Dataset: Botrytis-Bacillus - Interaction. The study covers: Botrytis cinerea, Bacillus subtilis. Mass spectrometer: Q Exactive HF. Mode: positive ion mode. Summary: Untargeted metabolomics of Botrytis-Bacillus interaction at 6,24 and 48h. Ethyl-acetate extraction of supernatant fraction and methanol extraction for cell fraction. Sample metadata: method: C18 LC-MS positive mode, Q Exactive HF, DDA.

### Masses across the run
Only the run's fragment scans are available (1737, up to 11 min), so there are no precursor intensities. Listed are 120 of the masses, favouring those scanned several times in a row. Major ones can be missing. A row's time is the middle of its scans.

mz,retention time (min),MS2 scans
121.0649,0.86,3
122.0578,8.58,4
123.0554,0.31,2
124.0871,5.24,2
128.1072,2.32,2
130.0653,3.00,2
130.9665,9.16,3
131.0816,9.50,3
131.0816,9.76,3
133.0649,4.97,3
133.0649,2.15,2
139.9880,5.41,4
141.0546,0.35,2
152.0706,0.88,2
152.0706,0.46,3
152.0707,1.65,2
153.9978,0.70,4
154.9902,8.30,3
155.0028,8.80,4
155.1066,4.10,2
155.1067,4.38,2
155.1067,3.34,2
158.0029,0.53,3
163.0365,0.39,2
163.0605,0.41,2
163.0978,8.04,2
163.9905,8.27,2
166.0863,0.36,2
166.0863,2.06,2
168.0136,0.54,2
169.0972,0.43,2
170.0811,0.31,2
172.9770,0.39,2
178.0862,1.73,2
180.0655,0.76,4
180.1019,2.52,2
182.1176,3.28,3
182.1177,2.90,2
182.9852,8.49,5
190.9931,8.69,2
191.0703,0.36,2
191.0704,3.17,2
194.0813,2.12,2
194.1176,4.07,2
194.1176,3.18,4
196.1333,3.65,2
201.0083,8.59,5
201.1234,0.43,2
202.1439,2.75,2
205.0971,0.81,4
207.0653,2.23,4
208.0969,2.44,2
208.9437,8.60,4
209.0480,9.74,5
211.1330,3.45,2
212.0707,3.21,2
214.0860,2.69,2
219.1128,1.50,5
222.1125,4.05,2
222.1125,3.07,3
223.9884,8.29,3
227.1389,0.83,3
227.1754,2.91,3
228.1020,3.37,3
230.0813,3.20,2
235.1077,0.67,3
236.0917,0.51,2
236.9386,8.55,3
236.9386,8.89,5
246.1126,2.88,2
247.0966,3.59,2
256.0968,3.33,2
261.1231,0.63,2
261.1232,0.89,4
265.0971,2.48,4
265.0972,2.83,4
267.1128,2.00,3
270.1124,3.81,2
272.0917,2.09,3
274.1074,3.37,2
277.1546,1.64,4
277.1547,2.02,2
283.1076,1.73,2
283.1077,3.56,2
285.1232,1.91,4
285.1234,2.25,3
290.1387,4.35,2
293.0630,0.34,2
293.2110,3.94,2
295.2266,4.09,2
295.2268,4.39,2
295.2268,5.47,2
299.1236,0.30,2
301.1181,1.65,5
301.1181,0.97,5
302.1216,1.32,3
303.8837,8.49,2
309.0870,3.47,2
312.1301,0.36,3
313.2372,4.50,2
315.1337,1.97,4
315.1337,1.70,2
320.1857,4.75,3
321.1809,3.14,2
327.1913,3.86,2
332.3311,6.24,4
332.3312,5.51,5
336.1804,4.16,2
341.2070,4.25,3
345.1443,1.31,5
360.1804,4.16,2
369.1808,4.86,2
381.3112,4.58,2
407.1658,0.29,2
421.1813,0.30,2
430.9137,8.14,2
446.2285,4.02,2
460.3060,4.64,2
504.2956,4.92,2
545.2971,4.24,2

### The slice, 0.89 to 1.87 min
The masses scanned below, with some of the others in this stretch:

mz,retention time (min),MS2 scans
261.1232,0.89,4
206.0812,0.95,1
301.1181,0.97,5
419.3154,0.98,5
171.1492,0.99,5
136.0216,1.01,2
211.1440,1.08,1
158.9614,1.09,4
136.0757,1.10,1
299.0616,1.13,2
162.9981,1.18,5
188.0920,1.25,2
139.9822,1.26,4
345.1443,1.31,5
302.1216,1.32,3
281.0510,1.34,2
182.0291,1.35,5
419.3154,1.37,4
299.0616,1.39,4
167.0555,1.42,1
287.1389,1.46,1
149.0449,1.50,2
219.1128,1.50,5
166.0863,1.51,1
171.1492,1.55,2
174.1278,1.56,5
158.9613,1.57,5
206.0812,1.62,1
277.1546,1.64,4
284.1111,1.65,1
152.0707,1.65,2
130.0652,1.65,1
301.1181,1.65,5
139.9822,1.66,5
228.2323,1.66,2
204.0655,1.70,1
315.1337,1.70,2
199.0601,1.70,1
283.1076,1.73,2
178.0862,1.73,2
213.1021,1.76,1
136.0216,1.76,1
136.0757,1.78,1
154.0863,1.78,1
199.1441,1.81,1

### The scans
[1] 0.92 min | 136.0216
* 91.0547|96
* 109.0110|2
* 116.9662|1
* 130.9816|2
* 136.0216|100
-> Tentative composition C7H6NS+.

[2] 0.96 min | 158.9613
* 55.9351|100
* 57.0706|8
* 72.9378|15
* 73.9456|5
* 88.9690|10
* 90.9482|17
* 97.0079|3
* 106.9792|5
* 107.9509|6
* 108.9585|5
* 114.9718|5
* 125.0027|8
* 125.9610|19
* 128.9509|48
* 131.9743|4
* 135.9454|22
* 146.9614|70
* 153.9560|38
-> Reads as salt cluster ion.

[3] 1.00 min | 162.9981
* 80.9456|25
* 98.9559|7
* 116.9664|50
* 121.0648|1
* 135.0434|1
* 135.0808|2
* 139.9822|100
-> Reads as inorganic or metal-containing ion.

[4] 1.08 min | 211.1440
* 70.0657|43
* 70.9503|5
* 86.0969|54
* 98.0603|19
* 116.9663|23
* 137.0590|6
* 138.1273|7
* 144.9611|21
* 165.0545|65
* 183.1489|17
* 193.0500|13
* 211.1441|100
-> Composition C11H19N2O2+; not identified further. Likely class: Carboxylic acids and derivatives.
Peak assignments:
- 70.0657: C4H8N+
- 86.0969: C5H12N+
- 98.0603: C5H8NO+
- 137.0590: C8H9O2+ (C3H10N2 lost)
- 138.1273: C9H16N+ (C2H3NO2 lost)
- 183.1489: C10H19N2O+ (CO lost)
- 211.1441: C11H19N2O2+ precursor

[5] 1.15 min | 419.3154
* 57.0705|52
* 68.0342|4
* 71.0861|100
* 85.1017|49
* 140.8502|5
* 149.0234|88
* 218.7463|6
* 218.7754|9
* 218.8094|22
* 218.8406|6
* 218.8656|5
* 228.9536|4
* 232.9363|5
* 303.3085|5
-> Ion C26H43O4+, likely [M+H]+ of C26H42O4; structure open.
Peak assignments:
- 57.0705: C4H9+
- 71.0861: C5H11+
- 85.1017: C6H13+
- 149.0234: C8H5O3+

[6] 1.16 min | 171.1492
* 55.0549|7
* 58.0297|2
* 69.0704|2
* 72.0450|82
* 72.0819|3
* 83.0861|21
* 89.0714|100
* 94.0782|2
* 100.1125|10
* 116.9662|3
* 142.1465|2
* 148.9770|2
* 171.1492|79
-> Ion C9H19N2O+, likely [M+H]+ of C9H18N2O; structure open.
Chance of each structure for C9H18N2O [M+H]+:
- 3-Cyclohexyl-1,1-dimethylurea, CN(C)C(=O)NC1CCCCC1: 28%
- none of these: 72%
Peak assignments:
- 55.0549: C4H7+
- 72.0450: C3H6NO+ (C6H13N lost)
- 83.0861: C6H11+ (C3H8N2O lost)
- 89.0714: C3H9N2O+ (C6H10 lost)
- 100.1125: C6H14N+ (C3H5NO lost)
- 171.1492: C9H19N2O+ precursor

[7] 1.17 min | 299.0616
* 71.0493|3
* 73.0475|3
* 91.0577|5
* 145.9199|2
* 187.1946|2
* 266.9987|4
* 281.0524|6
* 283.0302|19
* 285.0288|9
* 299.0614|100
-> Reads as metal adduct ion.

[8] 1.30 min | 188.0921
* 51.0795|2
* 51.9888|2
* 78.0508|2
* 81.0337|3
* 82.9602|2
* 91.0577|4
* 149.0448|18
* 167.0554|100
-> Reads as siloxane background ion.

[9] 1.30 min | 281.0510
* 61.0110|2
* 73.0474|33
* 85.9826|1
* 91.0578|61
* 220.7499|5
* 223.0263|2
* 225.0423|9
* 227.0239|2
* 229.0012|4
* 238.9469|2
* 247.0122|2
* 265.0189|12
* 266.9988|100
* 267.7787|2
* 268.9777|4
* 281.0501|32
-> Reads as siloxane background ion.

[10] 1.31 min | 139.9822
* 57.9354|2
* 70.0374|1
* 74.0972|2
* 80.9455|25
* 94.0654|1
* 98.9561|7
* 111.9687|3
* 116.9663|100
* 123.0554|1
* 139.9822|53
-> Reads as inorganic or metal-containing ion.

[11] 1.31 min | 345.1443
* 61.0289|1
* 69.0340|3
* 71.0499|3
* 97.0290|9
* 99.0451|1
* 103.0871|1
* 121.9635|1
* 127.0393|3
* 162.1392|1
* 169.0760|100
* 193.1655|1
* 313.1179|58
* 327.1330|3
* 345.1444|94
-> Ion C18H21N2O5+, likely [M+H]+ of C18H20N2O5; structure open.
Peak assignments:
- 97.0290: C5H5O2+
- 169.0760: C11H9N2+
- 345.1444: C18H21N2O5+ precursor

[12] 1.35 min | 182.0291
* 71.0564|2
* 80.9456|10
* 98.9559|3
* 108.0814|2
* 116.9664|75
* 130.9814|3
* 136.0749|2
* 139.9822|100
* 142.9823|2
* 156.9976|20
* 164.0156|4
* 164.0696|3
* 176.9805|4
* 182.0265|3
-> Reads as inorganic or metal-containing ion.

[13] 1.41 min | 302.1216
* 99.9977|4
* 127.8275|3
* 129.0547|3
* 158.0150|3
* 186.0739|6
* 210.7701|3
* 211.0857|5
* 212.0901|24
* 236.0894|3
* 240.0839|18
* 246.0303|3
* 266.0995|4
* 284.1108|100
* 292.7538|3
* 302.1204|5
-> Composition C16H17N2O4+; not identified further. The selected precursor is its M+1 isotope peak.

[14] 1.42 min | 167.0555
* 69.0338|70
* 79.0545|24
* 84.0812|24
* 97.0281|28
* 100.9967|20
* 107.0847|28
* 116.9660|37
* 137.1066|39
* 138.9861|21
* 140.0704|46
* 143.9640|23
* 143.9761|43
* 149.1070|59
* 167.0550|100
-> Reads as inorganic or metal-containing ion. This scan alone may not settle the call.

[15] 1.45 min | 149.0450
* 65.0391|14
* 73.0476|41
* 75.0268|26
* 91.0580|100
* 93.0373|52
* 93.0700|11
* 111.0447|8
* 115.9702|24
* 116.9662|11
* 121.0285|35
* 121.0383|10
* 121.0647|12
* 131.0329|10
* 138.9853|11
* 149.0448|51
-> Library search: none. Formula: undetermined. By mass alone: 111.0447 C6H7O2+.

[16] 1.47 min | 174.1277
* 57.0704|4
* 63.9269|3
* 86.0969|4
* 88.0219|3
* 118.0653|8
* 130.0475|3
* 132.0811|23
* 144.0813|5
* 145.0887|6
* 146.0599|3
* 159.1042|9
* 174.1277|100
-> Likely 2,2,4-Trimethyl-1,2-dihydroquinoline, CC1=CC(C)(C)Nc2ccccc21 or a close isomer (C12H15N, [M+H]+).
Chance of each structure for C12H15N [M+H]+:
- 2,2,4-Trimethyl-1,2-dihydroquinoline, CC1=CC(C)(C)Nc2ccccc21: 48%
- none of these: 52%
Peak assignments:
- 57.0704: C4H9+
- 86.0969: C5H12N+ (C7H4 lost)
- 118.0653: C8H8N+ (C4H8 lost)
- 132.0811: C9H10N+ (C3H6 lost)
- 144.0813: C10H10N+ (C2H6 lost)
- 145.0887: C10H11N+•
- 159.1042: C11H13N+•
- 174.1277: C12H16N+ precursor

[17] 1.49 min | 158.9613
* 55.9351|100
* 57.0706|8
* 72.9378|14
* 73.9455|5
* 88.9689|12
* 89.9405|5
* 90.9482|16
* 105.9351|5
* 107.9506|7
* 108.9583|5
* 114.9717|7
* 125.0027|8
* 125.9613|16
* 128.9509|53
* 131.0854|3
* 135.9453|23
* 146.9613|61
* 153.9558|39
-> Reads as salt cluster ion.

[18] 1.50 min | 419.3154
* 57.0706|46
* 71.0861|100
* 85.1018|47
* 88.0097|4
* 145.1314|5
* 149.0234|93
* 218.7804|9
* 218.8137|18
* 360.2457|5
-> Ion C26H43O4+, likely [M+H]+ of C26H42O4; structure open.
Peak assignments:
- 57.0706: C4H9+
- 71.0861: C5H11+
- 85.1018: C6H13+
- 149.0234: C8H5O3+

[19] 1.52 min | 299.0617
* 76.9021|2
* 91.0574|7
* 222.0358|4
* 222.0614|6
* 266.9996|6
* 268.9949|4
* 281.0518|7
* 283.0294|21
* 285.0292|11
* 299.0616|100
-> Reads as metal adduct ion.

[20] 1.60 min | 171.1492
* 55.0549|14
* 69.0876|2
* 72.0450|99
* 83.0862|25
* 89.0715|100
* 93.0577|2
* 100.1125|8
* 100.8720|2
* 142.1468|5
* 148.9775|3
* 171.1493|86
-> Ion C9H19N2O+, likely [M+H]+ of C9H18N2O; structure open.
Chance of each structure for C9H18N2O [M+H]+:
- 3-Cyclohexyl-1,1-dimethylurea, CN(C)C(=O)NC1CCCCC1: 28%
- none of these: 72%
Peak assignments:
- 55.0549: C4H7+
- 72.0450: C3H6NO+ (C6H13N lost)
- 83.0862: C6H11+ (C3H8N2O lost)
- 89.0715: C3H9N2O+ (C6H10 lost)
- 100.1125: C6H14N+ (C3H5NO lost)
- 171.1493: C9H19N2O+ precursor

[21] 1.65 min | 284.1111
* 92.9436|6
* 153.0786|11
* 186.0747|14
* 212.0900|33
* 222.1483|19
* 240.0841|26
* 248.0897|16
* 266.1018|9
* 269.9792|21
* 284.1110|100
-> Composition C16H15N2O3+; not identified further. The selected precursor is its M+1 isotope peak.

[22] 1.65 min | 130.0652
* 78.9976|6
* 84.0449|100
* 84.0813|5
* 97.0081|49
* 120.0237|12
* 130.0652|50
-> Tentative composition C9H8N+. Some main peaks are unassigned, so the spectrum may be mixed.

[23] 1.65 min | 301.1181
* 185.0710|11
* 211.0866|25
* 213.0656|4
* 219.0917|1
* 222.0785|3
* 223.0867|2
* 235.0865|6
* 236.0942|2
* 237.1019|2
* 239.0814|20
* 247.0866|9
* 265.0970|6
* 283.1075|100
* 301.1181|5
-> Tentatively 3,4,5-trihydroxy-1-(9H-pyrido[3,4-b]indol-1-yl)pentan-1-one, O=C(CC(O)C(O)CO)c1nccc2c1[nH]c1ccccc12 (C16H16N2O4, [M+H]+).
Chance of each structure for C16H16N2O4 [M+H]+:
- 3,4,5-trihydroxy-1-(9H-pyrido[3,4-b]indol-1-yl)pentan-1-one, O=C(CC(O)C(O)CO)c1nccc2c1[nH]c1ccccc12: 64%
- 3,4,5-trihydroxy-2-(9H-pyrido[3,4-b]indol-1-yl)pentanal, O=CC(c1nccc2c1[nH]c1ccccc12)C(O)C(O)CO: 3%
- none of these: 33%
Peak assignments:
- 185.0710: C11H9N2O+
- 211.0866: C13H11N2O+ (C3H6O3 lost)
- 235.0865: C15H11N2O+
- 239.0814: C14H11N2O2+ (C2H6O2 lost)
- 247.0866: C16H11N2O+ (3 H2O lost)
- 265.0970: C16H13N2O2+ (2 H2O lost)
- 283.1075: C16H15N2O3+ (H2O lost)
- 301.1181: C16H17N2O4+ precursor

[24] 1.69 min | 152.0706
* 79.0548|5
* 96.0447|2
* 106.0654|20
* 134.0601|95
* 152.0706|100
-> Ion C8H10NO2+, likely [M+H]+ of C8H9NO2; structure open.
Peak assignments:
- 79.0548: C6H7+ (C2H3NO2 lost)
- 106.0654: C7H8N+ (CH2O2 lost)
- 134.0601: C8H8NO+ (H2O lost)
- 152.0706: C8H10NO2+ precursor

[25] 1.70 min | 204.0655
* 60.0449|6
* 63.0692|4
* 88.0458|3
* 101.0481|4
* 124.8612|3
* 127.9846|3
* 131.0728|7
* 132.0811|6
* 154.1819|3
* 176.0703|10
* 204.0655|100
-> Ion C11H10NO3+, likely [M+H]+ of C11H9NO3; structure open.

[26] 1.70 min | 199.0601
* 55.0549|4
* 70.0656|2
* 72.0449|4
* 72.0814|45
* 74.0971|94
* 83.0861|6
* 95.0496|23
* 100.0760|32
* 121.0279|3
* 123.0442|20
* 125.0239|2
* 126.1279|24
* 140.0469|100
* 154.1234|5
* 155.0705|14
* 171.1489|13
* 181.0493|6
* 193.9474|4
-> Composition C9H11O5+; not identified further. This scan alone may not settle the call. Some main peaks are unassigned, so the spectrum may be mixed.

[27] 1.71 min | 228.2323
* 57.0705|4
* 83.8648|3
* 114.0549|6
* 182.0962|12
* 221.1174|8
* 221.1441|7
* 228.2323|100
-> Composition C14H30NO+; not identified further. This scan alone may not settle the call.

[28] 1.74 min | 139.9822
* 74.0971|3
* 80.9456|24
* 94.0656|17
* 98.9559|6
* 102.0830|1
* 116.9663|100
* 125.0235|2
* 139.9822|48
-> Reads as inorganic or metal-containing ion.

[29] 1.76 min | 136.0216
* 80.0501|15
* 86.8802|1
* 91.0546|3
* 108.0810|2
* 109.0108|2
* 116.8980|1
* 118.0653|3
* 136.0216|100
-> Composition C7H6NS+; not identified further.

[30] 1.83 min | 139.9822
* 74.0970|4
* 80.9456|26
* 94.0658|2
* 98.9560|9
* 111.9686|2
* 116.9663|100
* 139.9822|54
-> Reads as inorganic or metal-containing ion.

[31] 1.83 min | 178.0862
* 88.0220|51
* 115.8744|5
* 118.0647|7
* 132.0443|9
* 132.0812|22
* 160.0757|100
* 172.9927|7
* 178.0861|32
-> Ion C10H12NO2+, likely [M+H]+ of C10H11NO2; structure open.
Chance of each structure for C10H11NO2 [M+H]+:
- 3-(2-hydroxyethyl)-1,3-dihydroindol-2-one, O=C1Nc2ccccc2C1CCO: 9%
- 3-hydroxy-1,3,4,5-tetrahydro-1-benzazepin-2-one, O=C1Nc2ccccc2CCC1O: 8%
- 3a-Hydroxyfuroindoline, OC12CCOC1Nc1ccccc12: 4%
- CC1c2ccccc2NC(=O)C1O (in silico): 3%
- none of these: 76%
Peak assignments:
- 118.0647: C8H8N+ (C2H4O2 lost)
- 132.0443: C8H6NO+ (C2H6O lost)
- 132.0812: C9H10N+ (CH2O2 lost)
- 160.0757: C10H10NO+ (H2O lost)
- 178.0861: C10H12NO2+ precursor

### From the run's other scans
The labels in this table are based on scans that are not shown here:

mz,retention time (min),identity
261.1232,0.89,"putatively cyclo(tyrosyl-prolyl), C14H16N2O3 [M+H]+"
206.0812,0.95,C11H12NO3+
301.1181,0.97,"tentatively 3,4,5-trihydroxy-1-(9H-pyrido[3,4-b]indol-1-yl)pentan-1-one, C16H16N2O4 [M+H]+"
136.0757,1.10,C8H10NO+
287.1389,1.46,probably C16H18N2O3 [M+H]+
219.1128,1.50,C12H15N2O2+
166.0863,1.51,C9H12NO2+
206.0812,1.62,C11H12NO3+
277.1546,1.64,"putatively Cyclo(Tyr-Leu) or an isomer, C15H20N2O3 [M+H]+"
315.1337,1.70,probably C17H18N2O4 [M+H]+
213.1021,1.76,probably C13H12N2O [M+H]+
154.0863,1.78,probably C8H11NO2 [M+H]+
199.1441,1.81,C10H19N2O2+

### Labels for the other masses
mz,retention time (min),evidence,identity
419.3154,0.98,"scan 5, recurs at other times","probably C26H42O4 [M+H]+ (perhaps background, or a peak's tail)"
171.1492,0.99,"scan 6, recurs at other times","probably C9H18N2O [M+H]+ (perhaps background, or a peak's tail)"
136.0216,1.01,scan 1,tentatively C7H6NS+
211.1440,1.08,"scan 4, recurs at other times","C11H19N2O2+ (perhaps background, or a peak's tail)"
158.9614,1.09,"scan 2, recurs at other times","probably a salt cluster ion (perhaps background, or a peak's tail)"
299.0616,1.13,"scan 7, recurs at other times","probably a metal adduct ion (perhaps background, or a peak's tail)"
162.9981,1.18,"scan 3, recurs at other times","probably an inorganic or metal-containing ion (perhaps background, or a peak's tail)"
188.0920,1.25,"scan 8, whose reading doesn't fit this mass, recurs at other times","no label (perhaps background, or a peak's tail)"
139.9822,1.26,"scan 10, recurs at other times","probably an inorganic or metal-containing ion (perhaps background, or a peak's tail)"
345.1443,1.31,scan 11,probably C18H20N2O5 [M+H]+
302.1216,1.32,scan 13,perhaps an isotope peak of C16H17N2O4+
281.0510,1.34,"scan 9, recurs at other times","probably a siloxane background ion (perhaps background, or a peak's tail)"
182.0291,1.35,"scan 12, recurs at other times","probably an inorganic or metal-containing ion (perhaps background, or a peak's tail)"
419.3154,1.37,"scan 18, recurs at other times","probably C26H42O4 [M+H]+ (perhaps background, or a peak's tail)"
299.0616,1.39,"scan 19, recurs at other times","probably a metal adduct ion (perhaps background, or a peak's tail)"
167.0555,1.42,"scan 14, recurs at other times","probably an inorganic or metal-containing ion (perhaps background, or a peak's tail)"
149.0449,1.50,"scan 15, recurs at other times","no label (perhaps background, or a peak's tail)"
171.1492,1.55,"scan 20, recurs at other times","probably C9H18N2O [M+H]+ (perhaps background, or a peak's tail)"
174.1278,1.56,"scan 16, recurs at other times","likely 2,2,4-Trimethyl-1,2-dihydroquinoline or an isomer, C12H15N [M+H]+, usually a lab contaminant (perhaps background, or a peak's tail)"
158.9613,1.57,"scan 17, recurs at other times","probably a salt cluster ion (perhaps background, or a peak's tail)"
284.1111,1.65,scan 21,perhaps an isotope peak of C16H15N2O3+
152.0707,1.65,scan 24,probably C8H9NO2 [M+H]+
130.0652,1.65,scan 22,tentatively C9H8N+ (the spectrum may be mixed)
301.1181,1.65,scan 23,"tentatively 3,4,5-trihydroxy-1-(9H-pyrido[3,4-b]indol-1-yl)pentan-1-one, C16H16N2O4 [M+H]+"
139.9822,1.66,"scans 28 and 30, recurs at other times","probably an inorganic or metal-containing ion (perhaps background, or a peak's tail)"
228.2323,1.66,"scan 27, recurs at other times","probably C14H30NO+ (perhaps background, or a peak's tail)"
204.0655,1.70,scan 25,probably C11H9NO3 [M+H]+
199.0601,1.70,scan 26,probably C9H11O5+ (the spectrum may be mixed)
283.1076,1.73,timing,probably [M+H-H2O]+ of the molecule that gives 301.1181 (C16H16N2O4)
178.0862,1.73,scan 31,probably C10H11NO2 [M+H]+
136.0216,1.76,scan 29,probably C7H6NS+
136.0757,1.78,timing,probably [M+H-H2O]+ of the molecule that gives 154.0863 (C8H11NO2)

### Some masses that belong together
- At 1.65 min, 2 masses probably come from one molecule, tentatively 3,4,5-trihydroxy-1-(9H-pyrido[3,4-b]indol-1-yl)pentan-1-one (C16H16N2O4): 301.1181 [M+H]+ and 283.1076 [M+H-H2O]+.
- At 1.78 min, 2 masses probably come from one molecule, C8H11NO2: 154.0863 [M+H]+ and 136.0757 [M+H-H2O]+.